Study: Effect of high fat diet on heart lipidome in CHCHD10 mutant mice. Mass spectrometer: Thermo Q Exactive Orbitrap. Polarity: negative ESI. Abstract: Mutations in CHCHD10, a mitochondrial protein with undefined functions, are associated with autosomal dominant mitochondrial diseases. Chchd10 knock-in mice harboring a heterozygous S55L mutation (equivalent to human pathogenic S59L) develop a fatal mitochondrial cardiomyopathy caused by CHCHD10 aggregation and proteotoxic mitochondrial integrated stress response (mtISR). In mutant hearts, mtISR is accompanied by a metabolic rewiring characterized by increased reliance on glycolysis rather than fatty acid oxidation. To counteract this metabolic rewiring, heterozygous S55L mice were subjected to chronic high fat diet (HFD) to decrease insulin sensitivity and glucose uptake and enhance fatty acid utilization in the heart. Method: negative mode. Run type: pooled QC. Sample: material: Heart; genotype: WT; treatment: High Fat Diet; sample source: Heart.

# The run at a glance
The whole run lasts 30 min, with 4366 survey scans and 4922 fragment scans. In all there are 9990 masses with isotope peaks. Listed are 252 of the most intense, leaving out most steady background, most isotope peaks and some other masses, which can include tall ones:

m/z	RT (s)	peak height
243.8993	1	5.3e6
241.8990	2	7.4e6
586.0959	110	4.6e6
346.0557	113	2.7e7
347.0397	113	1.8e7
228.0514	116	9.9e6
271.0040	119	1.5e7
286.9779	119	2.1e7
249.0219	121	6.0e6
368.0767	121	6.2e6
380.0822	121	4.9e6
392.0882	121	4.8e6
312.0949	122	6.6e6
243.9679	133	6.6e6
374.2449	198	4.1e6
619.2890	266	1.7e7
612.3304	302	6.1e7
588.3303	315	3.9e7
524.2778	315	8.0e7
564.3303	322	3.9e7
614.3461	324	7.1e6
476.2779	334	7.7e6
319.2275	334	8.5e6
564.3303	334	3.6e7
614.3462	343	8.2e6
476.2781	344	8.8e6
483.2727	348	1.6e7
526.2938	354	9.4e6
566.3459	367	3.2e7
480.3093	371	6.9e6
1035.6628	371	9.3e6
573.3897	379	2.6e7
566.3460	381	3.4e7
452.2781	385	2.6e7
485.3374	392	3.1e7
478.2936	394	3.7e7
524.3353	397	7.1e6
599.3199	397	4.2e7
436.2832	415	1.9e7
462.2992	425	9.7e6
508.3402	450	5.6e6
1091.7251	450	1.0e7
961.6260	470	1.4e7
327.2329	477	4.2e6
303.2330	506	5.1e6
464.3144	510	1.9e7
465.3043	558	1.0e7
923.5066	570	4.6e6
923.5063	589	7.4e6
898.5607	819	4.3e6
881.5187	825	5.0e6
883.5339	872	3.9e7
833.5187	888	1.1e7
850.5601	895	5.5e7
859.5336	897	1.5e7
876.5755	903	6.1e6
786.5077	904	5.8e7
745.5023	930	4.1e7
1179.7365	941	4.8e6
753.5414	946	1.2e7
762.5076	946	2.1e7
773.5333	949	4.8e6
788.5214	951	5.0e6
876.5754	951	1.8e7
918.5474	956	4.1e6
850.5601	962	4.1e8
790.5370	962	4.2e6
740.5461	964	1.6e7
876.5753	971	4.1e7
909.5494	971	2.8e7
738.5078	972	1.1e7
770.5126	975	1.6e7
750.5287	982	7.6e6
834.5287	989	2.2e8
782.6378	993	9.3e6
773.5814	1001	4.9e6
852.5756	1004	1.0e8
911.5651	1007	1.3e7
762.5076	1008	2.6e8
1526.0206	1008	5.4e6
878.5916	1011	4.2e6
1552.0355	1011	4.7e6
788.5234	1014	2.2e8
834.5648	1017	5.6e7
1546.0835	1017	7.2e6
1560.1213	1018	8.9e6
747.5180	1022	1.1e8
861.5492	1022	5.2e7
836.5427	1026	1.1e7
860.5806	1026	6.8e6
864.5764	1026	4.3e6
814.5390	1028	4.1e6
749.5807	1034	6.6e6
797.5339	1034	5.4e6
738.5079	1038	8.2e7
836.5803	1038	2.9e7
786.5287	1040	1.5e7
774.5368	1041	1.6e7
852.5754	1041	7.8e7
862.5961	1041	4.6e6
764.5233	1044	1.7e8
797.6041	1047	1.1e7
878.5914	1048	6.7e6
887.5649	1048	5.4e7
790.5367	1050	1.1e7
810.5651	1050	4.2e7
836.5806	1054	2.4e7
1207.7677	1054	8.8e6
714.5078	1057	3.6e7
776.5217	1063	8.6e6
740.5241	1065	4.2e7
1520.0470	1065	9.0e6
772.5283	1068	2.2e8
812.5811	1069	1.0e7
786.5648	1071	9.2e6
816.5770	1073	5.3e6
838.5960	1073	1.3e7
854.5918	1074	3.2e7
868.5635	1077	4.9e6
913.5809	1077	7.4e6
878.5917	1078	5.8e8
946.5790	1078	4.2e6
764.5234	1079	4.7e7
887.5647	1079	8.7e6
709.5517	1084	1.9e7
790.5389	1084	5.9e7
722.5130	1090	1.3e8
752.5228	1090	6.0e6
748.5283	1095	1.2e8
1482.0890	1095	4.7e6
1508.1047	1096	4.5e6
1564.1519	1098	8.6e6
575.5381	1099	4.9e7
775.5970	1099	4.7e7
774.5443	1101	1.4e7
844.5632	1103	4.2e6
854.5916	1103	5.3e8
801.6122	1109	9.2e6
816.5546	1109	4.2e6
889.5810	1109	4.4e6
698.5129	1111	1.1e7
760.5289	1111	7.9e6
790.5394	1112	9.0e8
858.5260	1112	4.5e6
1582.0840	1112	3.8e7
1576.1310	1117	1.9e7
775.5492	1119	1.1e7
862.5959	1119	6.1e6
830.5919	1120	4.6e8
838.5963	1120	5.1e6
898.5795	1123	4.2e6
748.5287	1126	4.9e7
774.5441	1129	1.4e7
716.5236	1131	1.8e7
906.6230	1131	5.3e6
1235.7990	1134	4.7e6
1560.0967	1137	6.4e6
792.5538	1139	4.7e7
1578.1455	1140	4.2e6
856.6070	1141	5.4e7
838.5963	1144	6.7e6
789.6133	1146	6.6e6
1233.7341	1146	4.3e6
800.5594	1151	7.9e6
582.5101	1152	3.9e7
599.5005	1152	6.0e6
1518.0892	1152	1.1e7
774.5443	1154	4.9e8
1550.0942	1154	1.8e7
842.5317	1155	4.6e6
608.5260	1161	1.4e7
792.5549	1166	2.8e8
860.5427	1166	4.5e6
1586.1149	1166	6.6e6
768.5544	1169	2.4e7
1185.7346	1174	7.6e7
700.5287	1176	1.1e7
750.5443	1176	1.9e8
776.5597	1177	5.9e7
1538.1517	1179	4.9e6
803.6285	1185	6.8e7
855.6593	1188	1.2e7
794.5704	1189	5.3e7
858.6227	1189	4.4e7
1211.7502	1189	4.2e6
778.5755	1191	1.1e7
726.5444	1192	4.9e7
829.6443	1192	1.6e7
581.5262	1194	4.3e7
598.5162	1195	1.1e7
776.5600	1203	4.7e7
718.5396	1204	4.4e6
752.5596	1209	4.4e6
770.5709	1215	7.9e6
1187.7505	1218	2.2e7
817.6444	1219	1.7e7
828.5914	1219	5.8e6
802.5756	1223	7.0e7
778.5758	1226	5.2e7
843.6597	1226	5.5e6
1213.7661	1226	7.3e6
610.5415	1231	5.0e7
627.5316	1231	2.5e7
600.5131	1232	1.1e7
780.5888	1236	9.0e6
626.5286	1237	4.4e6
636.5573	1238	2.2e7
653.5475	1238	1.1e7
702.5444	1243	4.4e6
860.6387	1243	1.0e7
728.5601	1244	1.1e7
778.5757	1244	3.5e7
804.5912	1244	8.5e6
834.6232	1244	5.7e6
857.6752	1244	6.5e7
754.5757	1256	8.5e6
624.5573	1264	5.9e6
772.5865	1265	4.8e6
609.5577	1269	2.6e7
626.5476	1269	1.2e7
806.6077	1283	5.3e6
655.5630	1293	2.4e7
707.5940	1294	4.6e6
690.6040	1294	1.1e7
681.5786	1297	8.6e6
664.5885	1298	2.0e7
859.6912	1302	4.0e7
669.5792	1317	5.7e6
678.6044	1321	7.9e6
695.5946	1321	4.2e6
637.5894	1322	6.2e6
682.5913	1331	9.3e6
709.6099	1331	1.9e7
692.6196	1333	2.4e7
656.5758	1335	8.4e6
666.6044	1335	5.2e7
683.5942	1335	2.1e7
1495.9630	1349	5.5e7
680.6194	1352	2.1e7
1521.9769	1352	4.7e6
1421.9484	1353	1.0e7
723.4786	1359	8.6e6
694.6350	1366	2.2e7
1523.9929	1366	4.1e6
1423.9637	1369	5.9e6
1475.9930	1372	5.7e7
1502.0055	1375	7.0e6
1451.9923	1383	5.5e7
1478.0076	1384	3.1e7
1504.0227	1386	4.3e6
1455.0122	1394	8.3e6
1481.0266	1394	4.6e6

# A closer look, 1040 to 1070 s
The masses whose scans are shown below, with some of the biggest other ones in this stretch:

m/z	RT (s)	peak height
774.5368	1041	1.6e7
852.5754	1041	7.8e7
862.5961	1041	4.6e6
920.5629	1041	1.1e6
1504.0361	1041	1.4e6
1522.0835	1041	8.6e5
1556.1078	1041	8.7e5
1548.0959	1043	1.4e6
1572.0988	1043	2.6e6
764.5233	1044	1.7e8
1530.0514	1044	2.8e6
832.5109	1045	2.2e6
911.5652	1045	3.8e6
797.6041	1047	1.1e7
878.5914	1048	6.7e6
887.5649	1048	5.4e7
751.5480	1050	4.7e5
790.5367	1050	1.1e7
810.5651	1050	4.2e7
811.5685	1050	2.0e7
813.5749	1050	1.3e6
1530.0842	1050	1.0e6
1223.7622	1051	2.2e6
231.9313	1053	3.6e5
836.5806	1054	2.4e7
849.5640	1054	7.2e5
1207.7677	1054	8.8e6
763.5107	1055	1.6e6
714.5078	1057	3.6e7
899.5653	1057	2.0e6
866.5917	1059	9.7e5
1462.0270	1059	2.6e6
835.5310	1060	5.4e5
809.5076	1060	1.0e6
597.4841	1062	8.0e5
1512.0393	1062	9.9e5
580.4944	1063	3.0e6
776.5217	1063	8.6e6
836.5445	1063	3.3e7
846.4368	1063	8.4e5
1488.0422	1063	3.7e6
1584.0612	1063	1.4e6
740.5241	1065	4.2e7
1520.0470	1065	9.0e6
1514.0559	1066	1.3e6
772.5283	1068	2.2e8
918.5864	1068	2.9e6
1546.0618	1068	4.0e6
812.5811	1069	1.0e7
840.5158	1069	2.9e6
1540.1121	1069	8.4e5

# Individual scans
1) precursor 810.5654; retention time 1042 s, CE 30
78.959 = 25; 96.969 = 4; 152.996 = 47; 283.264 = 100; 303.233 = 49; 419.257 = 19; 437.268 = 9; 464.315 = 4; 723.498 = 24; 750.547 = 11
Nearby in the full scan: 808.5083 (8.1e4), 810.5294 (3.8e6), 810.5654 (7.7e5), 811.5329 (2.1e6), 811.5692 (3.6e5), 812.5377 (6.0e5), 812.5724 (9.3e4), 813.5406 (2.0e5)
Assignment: C45H81NO9P-; most likely C44H80NO7P as [M+HCOO]-. No structure assigned. This scan alone may not settle the call. (p = 0.89) The spectrum may be mixed.
Assigned peaks:
78.959: O3P-
96.969: H2O4P-
152.996: C3H6O5P-
283.264: C18H35O2-
303.233: C20H31O2-
419.257: C21H40O6P-
437.268: C21H42O7P-
464.315: C23H47NO6P-
723.498: C41H72O8P- (loss of C4H9NO)

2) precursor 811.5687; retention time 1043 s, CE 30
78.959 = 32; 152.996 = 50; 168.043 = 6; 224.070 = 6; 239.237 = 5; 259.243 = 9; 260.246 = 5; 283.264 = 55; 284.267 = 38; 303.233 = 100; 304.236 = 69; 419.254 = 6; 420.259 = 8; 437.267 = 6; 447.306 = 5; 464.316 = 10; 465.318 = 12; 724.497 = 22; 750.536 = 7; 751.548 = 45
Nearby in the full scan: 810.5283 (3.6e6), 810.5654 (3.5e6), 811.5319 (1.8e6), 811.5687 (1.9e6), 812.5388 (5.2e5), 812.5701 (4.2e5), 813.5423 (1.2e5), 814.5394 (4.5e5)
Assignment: [M+HCOO]- of PC O-36:5, C44H80NO7P. The selected precursor is its M+1 isotope peak. (p = 0.90)

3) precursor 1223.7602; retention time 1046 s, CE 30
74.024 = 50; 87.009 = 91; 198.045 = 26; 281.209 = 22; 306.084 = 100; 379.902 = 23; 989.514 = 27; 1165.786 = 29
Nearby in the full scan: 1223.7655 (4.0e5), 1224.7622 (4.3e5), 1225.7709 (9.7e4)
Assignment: Unknown.

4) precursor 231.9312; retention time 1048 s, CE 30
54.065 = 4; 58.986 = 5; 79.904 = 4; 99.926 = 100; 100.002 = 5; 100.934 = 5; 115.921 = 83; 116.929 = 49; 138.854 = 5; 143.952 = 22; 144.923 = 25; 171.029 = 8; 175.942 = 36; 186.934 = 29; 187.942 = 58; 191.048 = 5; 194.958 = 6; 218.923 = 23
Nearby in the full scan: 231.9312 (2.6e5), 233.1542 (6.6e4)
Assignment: Likely inorganic or metal-containing ion. (p = 0.80)

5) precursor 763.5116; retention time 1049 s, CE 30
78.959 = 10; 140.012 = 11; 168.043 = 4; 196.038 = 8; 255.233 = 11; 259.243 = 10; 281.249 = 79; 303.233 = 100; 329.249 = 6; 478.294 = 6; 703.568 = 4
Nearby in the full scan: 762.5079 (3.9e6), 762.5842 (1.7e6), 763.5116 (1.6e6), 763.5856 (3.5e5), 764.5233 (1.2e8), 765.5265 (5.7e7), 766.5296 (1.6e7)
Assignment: Likely the lipid PE 38:6 (C43H74NO8P, [M-H]-). The selected precursor is its M+1 isotope peak. (p = 0.90)

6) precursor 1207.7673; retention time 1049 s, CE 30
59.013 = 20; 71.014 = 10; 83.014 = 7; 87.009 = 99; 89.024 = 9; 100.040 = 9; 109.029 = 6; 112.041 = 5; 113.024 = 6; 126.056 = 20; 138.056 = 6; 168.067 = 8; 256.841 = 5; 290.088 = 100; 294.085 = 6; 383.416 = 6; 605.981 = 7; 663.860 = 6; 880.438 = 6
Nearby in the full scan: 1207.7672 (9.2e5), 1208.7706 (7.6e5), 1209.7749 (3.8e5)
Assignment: C61H111N2O21-; most likely C61H112N2O21 as [M-H]-. No structure assigned. (p = 0.92). Likely class: Sphingolipids.
Assigned peaks:
59.013: C2H3O2-
71.014: C3H3O2-
83.014: C4H3O2-
87.009: C3H3O3-
89.024: C3H5O3-
100.040: C4H6NO2-
109.029: C6H5O2-
112.041: C5H6NO2-
113.024: C5H5O3-
126.056: C6H8NO2-
138.056: C7H8NO2-
168.067: C8H10NO3-
290.088: C11H16NO8-
Structure candidates for C61H112N2O21 [M-H]-, most likely first:
0.17 GM3 d20:0/18:1, CCCCCCC=CCCCCCCCCCC(=O)NC(COC1OC(CO)C(OC2OC(CO)C(O)C(OC3(C(=O)O)CC(O)C(NC(C)=O)C(C(O)C(O)CO)O3)C2O)C(O)C1O)C(O)CCCCCCCCCCCCCCCCC
0.09 GM3 d18:1/20:0, CCCCCCCCCCCCCC=CC(O)C(COC1OC(CO)C(OC2OC(CO)C(O)C(OC3(C(=O)O)CC(O)C(NC(C)=O)C(C(O)C(O)CO)O3)C2O)C(O)C1O)NC(=O)CCCCCCCCCCCCCCCCCCC
0.74 other

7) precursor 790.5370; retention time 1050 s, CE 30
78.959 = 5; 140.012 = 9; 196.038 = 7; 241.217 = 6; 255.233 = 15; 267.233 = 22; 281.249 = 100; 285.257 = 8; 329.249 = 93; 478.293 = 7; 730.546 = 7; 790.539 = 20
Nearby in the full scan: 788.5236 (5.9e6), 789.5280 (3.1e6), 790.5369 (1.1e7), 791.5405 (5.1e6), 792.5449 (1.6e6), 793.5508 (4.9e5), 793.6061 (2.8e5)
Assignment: [M-H]- of PE 18:1_22:5, C45H78NO8P (rule-based lipid annotation).
Assigned peaks:
78.959: O3P-
140.012: C2H7NO4P-
196.038: C5H11NO5P-
241.217: C15H29O2-
255.233: C16H31O2-
267.233: C17H31O2-
281.249: C18H33O2-
329.249: C22H33O2-
478.293: C23H45NO7P-
790.539: C45H77NO8P- (precursor)

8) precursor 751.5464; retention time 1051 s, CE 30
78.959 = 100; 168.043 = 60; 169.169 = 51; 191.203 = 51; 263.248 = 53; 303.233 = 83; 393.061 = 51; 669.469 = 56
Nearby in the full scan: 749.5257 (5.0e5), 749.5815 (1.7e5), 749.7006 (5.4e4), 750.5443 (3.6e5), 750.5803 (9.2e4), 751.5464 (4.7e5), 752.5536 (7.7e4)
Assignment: Tentative composition C43H77NO7P-. The selected precursor is its M+1 isotope peak.

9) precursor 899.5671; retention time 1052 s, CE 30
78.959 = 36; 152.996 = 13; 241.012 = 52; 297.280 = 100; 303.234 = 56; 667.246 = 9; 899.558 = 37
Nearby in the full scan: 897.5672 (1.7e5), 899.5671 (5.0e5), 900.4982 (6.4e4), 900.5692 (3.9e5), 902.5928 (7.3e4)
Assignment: The fragments point to phosphatidylinositol: PI 19:0_20:4, C48H85O13P, [M-H]-.
Assigned peaks:
78.959: O3P-
152.996: C3H6O5P-
241.012: C6H10O8P-
297.280: C19H37O2-
899.558: C48H84O13P- (precursor)

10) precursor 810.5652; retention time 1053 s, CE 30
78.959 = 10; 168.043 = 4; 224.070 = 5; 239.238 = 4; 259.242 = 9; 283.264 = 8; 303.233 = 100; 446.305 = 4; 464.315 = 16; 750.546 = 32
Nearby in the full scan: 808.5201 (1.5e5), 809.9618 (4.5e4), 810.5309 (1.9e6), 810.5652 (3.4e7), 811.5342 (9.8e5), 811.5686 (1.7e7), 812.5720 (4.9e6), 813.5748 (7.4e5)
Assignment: C45H81NO9P-; most likely C44H80NO7P as [M+HCOO]-. No structure assigned. (p = 0.98).
Assigned peaks:
78.959: O3P-
168.043: C4H11NO4P-
224.070: C7H15NO5P-
239.238: C16H31O-
259.242: C19H31-
283.264: C18H35O2-
303.233: C20H31O2-
464.315: C23H47NO6P-
750.546: C43H77NO7P- (loss of C2H4O2)

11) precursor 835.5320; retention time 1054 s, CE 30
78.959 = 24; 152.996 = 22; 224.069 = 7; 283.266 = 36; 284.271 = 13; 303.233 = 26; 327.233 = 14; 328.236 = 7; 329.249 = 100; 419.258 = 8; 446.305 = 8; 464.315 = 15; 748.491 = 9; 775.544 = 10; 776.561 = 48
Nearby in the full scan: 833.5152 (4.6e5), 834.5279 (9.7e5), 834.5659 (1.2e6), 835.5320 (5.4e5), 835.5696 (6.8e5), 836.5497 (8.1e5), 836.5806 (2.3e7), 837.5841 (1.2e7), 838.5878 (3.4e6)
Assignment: Tentative composition C43H80O13P-. This scan alone may not settle the call. (p = 0.89) The spectrum may be mixed.
Assigned peaks:
78.959: O3P-
152.996: C3H6O5P-
303.233: C20H31O2-
327.233: C22H31O2-
329.249: C22H33O2-
419.258: C28H35O3-
464.315: C27H44O6-•

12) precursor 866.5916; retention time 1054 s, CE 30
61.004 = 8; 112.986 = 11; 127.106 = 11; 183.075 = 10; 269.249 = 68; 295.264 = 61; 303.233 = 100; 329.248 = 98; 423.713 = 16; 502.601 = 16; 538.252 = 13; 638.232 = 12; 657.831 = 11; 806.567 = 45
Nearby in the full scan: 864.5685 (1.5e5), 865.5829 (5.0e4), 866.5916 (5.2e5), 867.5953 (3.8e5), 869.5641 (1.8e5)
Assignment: [M+HCOO]- of PC 39:5, C47H84NO8P (rule-based lipid annotation). Only the total of carbons and double bonds is known.
Assigned peaks:
269.249: C17H33O2-
295.264: C19H35O2-
303.233: C20H31O2-
329.248: C22H33O2-

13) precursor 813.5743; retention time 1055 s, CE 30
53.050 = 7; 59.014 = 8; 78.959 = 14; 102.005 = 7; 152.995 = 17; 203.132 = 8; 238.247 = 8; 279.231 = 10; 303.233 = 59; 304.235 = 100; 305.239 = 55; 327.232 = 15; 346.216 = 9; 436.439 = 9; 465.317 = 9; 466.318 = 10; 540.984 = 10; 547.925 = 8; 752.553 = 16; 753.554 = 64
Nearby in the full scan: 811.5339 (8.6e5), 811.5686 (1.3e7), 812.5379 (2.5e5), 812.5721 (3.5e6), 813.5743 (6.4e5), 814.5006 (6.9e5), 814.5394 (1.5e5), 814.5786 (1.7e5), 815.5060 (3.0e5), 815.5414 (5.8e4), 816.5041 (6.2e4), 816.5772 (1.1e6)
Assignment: Precursor loses C2H4O2 to 753.554.

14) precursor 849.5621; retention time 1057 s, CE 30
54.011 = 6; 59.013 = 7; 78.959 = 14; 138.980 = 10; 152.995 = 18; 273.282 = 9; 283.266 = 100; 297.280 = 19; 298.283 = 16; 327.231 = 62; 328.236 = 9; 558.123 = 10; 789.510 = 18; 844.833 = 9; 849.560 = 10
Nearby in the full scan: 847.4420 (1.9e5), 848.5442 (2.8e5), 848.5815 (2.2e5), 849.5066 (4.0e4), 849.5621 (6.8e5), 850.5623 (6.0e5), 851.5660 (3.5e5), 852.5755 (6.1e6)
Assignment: Ion formula C48H82O10P-; adduct and structure open. (p = 0.91).
Assigned peaks:
59.013: C2H3O2-
78.959: O3P-
138.980: C2H4O5P-
152.995: C3H6O5P-
297.280: C19H37O2-
327.231: C15H36O5P-
789.510: C45H74O9P- (loss of C3H8O)
849.560: C48H82O10P- (precursor)

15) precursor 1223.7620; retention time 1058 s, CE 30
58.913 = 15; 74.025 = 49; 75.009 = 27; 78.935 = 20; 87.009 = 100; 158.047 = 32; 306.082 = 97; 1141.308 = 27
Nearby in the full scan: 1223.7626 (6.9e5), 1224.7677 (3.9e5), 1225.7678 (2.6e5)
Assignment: Not annotated.

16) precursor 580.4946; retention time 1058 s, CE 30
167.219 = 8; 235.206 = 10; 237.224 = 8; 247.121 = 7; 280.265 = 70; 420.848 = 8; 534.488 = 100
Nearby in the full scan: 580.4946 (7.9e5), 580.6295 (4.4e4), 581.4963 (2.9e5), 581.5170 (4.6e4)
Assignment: Ion formula C35H66NO5-; adduct and structure open. (p = 1.00).
Assigned peaks:
280.265: C18H34NO-
534.488: C34H64NO3- (loss of CH2O2)

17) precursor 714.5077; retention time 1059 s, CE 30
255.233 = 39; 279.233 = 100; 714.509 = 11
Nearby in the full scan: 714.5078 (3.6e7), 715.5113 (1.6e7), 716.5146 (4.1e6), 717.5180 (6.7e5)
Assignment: phosphatidylethanolamine; PE 16:0_18:2; C39H74NO8P; [M-H]-.
Assigned peaks:
255.233: C16H31O2-
279.233: C18H31O2-
714.509: C39H73NO8P- (precursor)

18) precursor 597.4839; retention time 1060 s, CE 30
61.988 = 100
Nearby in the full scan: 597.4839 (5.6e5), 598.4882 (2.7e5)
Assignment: Ranked ion formulas (unconfirmed): C34H65N2O6- 0.17.

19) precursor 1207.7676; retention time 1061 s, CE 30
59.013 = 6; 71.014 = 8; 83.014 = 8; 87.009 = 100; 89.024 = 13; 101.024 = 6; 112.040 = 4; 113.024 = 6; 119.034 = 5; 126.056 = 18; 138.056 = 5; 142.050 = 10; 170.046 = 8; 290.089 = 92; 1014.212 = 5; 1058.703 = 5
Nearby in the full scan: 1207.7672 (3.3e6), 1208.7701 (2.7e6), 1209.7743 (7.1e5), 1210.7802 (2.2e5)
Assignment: C61H111N2O21-; most likely C61H112N2O21 as [M-H]-. No structure assigned. (p = 0.93). Likely class: Sphingolipids.
Assigned peaks:
59.013: C2H3O2-
71.014: C3H3O2-
83.014: C4H3O2-
87.009: C3H3O3-
89.024: C3H5O3-
101.024: C4H5O3-
112.040: C5H6NO2-
113.024: C5H5O3-
119.034: C4H7O4-
126.056: C6H8NO2-
138.056: C7H8NO2-
170.046: C7H8NO4-
290.089: C11H16NO8-
Structure candidates for C61H112N2O21 [M-H]-, most likely first:
0.17 GM3 d20:0/18:1, CCCCCCC=CCCCCCCCCCC(=O)NC(COC1OC(CO)C(OC2OC(CO)C(O)C(OC3(C(=O)O)CC(O)C(NC(C)=O)C(C(O)C(O)CO)O3)C2O)C(O)C1O)C(O)CCCCCCCCCCCCCCCCC
0.09 GM3 d18:1/20:0, CCCCCCCCCCCCCC=CC(O)C(COC1OC(CO)C(OC2OC(CO)C(O)C(OC3(C(=O)O)CC(O)C(NC(C)=O)C(C(O)C(O)CO)O3)C2O)C(O)C1O)NC(=O)CCCCCCCCCCCCCCCCCCC
0.74 other

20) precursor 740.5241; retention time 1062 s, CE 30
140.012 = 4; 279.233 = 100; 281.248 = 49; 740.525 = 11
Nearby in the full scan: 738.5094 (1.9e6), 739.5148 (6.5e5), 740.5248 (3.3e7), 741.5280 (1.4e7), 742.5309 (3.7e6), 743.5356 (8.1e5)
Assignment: Lipid: PE 18:1_18:2 (C41H76NO8P, [M-H]-). Double-bond positions are not determined.
Assigned peaks:
140.012: C2H7NO4P-
279.233: C18H31O2-
281.248: C18H33O2-
740.525: C41H75NO8P- (precursor)

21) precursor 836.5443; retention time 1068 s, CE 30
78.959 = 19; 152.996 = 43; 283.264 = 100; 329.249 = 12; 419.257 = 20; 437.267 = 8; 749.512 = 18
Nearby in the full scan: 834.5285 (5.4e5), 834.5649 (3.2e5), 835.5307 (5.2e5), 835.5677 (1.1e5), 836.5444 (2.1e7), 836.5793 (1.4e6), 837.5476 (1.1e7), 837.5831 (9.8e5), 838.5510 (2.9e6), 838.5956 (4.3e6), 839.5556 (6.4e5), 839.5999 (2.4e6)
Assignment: [M-H]- of PS 18:0_22:5, C46H80NO10P (rule-based lipid annotation). Double-bond positions are not determined.
Assigned peaks:
78.959: O3P-
152.996: C3H6O5P-
283.264: C18H35O2-
329.249: C22H33O2-
419.257: C21H40O6P-
437.267: C21H42O7P-
749.512: C43H74O8P- (loss of C3H5NO2)

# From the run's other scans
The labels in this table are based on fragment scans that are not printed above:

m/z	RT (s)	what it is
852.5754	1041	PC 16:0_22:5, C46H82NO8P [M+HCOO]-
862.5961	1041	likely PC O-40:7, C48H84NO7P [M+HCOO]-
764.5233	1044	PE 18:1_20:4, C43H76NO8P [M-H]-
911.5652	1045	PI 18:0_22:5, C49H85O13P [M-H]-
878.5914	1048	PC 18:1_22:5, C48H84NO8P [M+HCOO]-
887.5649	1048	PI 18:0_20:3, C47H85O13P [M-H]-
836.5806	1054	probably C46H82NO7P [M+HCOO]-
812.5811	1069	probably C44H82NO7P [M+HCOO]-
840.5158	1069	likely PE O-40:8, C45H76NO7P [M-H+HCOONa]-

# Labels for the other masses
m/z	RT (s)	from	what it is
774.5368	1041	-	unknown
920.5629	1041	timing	probably [M+HCOO+HCOONa]- of the molecule that gives 852.5754 (PC 16:0_22:5)
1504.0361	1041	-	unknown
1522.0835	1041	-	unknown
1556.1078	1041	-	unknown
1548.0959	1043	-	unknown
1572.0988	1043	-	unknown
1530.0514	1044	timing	probably [2M-H]- of the molecule that gives 764.5233 (PE 18:1_20:4)
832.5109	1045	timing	probably [M-H+HCOONa]- of the molecule that gives 764.5233 (PE 18:1_20:4)
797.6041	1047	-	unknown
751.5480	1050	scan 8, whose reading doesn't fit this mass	unknown
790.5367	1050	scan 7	PE 18:1_22:5, C45H78NO8P [M-H]-
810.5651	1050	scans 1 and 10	probably C44H80NO7P [M+HCOO]- (the spectrum may be mixed)
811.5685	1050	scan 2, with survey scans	probably an isotope peak of 810.5651
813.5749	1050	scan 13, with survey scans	probably an isotope peak of 810.5651
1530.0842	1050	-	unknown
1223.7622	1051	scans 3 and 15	unknown
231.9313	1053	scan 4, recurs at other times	probably an inorganic or metal-containing ion (perhaps background, or a peak's tail)
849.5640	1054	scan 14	C48H82O10P-
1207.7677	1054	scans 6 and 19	probably C61H112N2O21 [M-H]-
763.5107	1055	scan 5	perhaps an isotope peak of C43H73NO8P-
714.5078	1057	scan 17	PE 16:0_18:2, C39H74NO8P [M-H]-
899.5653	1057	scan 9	PI 19:0_20:4, C48H85O13P [M-H]-
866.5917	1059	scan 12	PC 39:5, C47H84NO8P [M+HCOO]-
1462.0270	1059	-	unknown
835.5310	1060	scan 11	tentatively C43H80O13P- (the spectrum may be mixed)
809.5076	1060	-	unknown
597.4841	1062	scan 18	unknown
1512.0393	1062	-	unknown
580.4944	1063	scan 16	C35H66NO5-
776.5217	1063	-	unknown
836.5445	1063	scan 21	PS 18:0_22:5, C46H80NO10P [M-H]-
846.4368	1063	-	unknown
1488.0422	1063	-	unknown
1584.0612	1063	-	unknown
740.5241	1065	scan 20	PE 18:1_18:2, C41H76NO8P [M-H]-
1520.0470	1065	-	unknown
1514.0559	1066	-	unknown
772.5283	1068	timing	probably [M-H]- of the molecule that gives 840.5158 (likely PE O-40:8)
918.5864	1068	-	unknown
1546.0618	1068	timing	probably [2M-H]- of the molecule that gives 840.5158 (likely PE O-40:8)
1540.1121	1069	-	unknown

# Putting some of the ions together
- At 1041 s, 2 masses probably come from one molecule, PC 16:0_22:5 (C46H82NO8P): 852.5754 [M+HCOO]- and 920.5629 [M+HCOO+HCOONa]-.
- At 1044 s, 3 masses probably come from one molecule, PE 18:1_20:4 (C43H76NO8P): 764.5233 [M-H]-, 832.5109 [M-H+HCOONa]- and 1530.0514 [2M-H]-.
- At 1069 s, 3 masses probably come from one molecule, likely PE O-40:8 (C45H76NO7P): 840.5158 [M-H+HCOONa]-, 772.5283 [M-H]- and 1546.0618 [2M-H]-.